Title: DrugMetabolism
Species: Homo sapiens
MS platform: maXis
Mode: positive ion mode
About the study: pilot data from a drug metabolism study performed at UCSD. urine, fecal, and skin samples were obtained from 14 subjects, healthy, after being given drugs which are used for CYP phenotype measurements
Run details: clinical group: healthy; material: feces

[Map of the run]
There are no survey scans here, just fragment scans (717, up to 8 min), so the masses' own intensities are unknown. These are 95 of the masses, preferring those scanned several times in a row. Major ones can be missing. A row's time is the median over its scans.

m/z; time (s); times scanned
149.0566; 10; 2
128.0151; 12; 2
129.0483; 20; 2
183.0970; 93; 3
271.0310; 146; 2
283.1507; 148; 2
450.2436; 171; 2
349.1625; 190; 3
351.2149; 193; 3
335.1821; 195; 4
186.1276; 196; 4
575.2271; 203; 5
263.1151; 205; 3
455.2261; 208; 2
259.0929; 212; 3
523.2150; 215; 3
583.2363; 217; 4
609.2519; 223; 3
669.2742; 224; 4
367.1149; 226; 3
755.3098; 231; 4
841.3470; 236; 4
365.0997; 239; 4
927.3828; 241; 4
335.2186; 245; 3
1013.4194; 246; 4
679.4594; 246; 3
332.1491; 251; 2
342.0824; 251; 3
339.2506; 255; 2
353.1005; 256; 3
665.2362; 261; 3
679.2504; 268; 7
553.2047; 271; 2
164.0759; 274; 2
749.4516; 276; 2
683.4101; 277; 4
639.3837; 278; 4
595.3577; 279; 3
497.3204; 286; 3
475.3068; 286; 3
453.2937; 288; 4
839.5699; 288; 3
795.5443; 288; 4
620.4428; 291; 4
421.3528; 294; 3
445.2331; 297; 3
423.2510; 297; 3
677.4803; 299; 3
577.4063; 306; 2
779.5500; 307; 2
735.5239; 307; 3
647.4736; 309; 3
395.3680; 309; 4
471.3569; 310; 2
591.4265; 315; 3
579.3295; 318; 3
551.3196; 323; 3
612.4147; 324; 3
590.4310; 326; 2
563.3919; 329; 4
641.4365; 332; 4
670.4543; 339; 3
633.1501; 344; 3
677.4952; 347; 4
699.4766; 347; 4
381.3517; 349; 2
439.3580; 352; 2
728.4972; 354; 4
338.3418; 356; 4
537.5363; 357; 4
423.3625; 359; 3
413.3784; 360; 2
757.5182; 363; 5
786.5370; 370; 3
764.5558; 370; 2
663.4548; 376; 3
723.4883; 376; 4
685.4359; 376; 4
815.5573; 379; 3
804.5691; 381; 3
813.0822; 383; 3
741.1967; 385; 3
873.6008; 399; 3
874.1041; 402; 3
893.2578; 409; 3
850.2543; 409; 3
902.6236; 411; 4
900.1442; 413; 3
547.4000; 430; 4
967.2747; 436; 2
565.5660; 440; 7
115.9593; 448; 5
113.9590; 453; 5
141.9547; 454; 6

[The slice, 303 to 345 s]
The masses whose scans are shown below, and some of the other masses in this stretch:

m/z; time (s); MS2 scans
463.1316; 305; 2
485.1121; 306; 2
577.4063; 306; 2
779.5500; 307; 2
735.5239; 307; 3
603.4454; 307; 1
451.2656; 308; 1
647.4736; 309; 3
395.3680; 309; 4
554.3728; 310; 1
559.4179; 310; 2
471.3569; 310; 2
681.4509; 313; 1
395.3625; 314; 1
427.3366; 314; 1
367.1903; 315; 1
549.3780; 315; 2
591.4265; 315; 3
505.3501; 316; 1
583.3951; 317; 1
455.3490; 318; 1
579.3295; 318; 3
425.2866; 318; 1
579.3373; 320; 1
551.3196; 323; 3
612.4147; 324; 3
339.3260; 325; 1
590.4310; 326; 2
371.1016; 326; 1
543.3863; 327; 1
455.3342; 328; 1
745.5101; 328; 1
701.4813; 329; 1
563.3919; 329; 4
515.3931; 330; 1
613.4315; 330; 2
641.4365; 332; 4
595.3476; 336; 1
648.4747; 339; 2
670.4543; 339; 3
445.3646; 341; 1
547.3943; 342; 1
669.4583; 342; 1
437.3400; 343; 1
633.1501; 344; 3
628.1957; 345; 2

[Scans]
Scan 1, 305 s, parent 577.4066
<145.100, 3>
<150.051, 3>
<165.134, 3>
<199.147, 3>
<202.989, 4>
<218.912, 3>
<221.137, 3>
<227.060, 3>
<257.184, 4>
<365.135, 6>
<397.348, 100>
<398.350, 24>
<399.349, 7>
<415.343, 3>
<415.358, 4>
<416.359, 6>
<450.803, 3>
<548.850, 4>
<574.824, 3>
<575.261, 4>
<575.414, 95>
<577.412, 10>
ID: Best ion formula, uncertain: C34H57O7+. A better scan would help confirm this.

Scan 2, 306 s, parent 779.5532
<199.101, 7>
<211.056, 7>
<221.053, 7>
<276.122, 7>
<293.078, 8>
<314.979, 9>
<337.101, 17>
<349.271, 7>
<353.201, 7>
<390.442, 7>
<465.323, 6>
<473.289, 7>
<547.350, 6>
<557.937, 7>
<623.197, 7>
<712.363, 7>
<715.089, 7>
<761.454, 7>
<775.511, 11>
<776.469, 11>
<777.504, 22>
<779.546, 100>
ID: Best ion formula, uncertain: C39H80NaO13+. Another ion of the same compound would help confirm this.

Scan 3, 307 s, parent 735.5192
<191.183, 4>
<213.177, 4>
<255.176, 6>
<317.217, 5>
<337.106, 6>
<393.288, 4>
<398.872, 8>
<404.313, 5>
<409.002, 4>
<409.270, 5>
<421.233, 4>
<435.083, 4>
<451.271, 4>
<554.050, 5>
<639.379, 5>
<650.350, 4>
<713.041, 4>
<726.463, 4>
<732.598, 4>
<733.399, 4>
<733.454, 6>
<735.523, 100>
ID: Best ion formula, uncertain: C37H76NaO12+. Another ion of the same compound would help confirm this.

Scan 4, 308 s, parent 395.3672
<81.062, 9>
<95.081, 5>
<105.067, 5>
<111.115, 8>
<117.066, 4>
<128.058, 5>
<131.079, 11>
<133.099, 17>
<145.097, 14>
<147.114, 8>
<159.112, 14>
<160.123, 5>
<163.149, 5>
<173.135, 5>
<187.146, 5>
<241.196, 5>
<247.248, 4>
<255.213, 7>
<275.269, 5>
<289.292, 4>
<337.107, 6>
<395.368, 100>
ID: Small ions: 163.149 C12H19+, 131.079 C5H11N2O2+, 111.115 C8H15+.

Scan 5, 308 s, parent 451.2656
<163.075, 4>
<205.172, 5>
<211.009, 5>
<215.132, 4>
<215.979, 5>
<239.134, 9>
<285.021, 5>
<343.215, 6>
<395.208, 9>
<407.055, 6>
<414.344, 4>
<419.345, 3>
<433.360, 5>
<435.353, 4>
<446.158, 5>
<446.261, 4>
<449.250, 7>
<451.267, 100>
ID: Best ion formula, uncertain: C23H40NaO7+. Another ion of the same compound would help confirm this.

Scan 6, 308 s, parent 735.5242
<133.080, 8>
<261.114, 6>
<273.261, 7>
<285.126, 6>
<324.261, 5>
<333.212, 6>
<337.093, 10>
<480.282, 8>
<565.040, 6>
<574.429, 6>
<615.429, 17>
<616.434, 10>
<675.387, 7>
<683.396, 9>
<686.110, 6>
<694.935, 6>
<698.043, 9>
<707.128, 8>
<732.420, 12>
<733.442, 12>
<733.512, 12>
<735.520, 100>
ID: Best ion formula, uncertain: C37H76NaO12+. Another ion of the same compound would help confirm this.

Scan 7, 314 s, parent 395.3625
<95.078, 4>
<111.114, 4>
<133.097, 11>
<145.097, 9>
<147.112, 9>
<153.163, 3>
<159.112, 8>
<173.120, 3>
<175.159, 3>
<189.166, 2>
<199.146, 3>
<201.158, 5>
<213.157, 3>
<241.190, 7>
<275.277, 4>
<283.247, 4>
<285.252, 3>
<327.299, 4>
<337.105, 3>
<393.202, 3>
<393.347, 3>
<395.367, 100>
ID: Best ion formula, uncertain: C29H47+. A better scan would help confirm this.

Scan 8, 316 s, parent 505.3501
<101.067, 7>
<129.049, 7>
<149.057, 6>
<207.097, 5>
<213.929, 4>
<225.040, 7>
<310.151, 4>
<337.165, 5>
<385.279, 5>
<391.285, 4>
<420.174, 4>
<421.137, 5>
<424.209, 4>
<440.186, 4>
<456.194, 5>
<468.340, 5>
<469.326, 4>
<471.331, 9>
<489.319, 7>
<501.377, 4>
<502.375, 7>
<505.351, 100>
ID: Best ion formula, uncertain: C28H50NaO6+. Another ion of the same compound would help confirm this.

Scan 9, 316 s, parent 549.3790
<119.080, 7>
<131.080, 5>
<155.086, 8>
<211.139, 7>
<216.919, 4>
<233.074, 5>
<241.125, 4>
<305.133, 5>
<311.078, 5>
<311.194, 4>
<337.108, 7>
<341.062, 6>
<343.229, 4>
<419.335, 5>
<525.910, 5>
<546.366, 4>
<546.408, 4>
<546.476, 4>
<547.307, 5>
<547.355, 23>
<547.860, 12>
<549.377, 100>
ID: Best ion formula, uncertain: C32H53O7+.

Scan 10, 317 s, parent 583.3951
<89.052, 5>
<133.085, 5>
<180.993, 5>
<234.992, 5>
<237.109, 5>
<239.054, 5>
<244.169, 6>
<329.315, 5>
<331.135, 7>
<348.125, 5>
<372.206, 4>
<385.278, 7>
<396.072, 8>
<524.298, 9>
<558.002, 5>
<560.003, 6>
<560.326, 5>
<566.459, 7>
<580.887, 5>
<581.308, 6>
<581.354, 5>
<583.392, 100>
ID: Best ion formula, uncertain: C34H56NaO6+. Another ion of the same compound would help confirm this.

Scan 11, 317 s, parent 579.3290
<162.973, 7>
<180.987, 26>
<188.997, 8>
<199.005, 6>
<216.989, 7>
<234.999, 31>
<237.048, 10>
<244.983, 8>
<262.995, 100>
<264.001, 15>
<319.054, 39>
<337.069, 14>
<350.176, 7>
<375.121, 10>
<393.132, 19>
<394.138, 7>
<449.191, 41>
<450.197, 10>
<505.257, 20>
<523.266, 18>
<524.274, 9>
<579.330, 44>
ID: Best ion formula, uncertain: C28H52O10P+. Estimated probability 0.67.
Peak formulas, by exact mass: 216.989 C7H6O6P+ | 234.999 C7H8O7P+ | 244.983 C8H6O7P+ | 337.069 C12H18O9P+ | 393.132 C16H26O9P+ loss of C12H26O | 449.191 C20H34O9P+ loss of C8H18O | 505.257 C24H42O9P+ loss of C4H10O | 523.266 C24H44O10P+ loss of C4H8 | 579.330 C28H52O10P+ (precursor)

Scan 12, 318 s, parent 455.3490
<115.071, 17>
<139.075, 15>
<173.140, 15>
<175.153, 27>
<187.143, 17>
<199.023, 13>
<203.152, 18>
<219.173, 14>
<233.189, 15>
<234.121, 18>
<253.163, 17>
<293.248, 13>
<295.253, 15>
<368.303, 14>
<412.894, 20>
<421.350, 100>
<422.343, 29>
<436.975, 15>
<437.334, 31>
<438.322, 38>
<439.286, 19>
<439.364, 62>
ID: Losses from the precursor: NH3 to 438.322, H2O to 437.334.

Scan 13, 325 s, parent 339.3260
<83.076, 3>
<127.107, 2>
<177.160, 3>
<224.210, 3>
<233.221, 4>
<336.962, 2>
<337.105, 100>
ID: The ion is C22H43O2+. A better scan would help confirm this. Much of the strong signal is not assigned to this ion.

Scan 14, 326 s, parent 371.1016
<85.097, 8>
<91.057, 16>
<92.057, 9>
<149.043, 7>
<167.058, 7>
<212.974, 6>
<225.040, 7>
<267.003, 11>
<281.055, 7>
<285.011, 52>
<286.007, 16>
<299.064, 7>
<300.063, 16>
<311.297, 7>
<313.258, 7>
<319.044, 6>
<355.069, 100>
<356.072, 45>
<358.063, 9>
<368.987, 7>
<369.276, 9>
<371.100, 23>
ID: Reads as siloxane background ion. Estimated probability 0.95.

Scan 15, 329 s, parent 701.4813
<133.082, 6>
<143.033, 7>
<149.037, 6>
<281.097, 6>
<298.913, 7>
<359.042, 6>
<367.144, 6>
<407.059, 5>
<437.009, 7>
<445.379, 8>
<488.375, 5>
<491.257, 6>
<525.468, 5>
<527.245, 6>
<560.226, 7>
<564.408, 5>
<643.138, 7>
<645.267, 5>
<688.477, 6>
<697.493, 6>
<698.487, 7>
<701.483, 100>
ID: Best ion formula, uncertain: C36H70NaO11+. A better scan would help confirm this.

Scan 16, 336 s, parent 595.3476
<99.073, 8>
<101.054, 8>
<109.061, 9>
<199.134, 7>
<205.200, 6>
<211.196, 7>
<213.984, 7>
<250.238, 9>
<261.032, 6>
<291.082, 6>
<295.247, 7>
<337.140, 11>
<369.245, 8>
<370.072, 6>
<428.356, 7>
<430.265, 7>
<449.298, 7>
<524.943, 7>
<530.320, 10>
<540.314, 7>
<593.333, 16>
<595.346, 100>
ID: Best ion formula, uncertain: C30H52NaO10+. Another ion of the same compound would help confirm this.

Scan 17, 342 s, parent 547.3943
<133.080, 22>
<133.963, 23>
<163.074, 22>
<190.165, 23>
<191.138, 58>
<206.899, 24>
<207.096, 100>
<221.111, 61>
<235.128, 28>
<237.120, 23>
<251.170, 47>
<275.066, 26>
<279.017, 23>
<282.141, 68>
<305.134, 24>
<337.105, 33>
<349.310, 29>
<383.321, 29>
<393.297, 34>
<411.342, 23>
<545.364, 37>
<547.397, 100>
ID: Candidate ion formulas, none certain: C28H55N2O8+ 0.09.

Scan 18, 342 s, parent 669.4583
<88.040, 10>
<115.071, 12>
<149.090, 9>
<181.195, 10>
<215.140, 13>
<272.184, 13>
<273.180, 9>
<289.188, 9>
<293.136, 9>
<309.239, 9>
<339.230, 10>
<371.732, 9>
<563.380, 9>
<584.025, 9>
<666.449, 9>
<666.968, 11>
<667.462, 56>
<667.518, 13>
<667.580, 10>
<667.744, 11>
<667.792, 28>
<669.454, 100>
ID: Small ions: 149.090 C5H13N2O3+, 88.040 C3H6NO2+.

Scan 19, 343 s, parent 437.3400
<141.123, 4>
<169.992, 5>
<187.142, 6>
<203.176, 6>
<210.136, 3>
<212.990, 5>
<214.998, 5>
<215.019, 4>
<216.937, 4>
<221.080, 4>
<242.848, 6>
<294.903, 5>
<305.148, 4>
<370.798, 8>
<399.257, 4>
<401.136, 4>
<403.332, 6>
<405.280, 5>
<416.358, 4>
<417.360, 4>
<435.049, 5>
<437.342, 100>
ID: Best ion formula, uncertain: C30H45O2+. A better scan would help confirm this.

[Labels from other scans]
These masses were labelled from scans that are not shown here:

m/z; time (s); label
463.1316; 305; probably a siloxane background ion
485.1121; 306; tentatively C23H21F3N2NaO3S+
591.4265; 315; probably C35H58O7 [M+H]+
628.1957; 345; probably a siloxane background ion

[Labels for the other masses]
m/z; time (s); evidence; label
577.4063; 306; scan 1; tentatively C34H57O7+
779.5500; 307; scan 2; tentatively C39H80NaO13+
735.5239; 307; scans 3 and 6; tentatively C37H76NaO12+
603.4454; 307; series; probably a PEG-type polymer or detergent, one of a series with steps of C2H4O
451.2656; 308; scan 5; tentatively C23H40NaO7+
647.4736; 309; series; probably a PEG-type polymer or detergent, one of a series with steps of C2H4O
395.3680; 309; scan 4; unassigned
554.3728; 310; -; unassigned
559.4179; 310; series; probably a PEG-type polymer or detergent, one of a series with steps of C2H4O
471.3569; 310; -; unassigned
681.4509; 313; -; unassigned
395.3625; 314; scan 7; tentatively C29H47+
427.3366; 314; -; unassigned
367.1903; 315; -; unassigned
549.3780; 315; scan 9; tentatively C32H53O7+
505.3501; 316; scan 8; tentatively C28H50NaO6+
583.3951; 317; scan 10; tentatively C34H56NaO6+
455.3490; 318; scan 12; unassigned
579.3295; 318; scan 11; tentatively C28H52O10P+
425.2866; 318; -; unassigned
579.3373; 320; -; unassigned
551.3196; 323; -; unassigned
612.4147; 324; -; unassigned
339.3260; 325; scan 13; probably C22H43O2+ (the spectrum may be mixed)
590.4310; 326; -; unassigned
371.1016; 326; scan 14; probably a siloxane background ion
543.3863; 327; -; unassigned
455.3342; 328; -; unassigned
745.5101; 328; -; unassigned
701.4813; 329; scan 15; tentatively C36H70NaO11+
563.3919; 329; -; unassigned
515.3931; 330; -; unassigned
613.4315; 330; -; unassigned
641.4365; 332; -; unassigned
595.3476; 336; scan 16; tentatively C30H52NaO10+
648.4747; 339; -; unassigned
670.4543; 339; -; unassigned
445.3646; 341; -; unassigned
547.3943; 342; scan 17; unassigned
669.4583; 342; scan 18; unassigned
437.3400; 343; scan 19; tentatively C30H45O2+
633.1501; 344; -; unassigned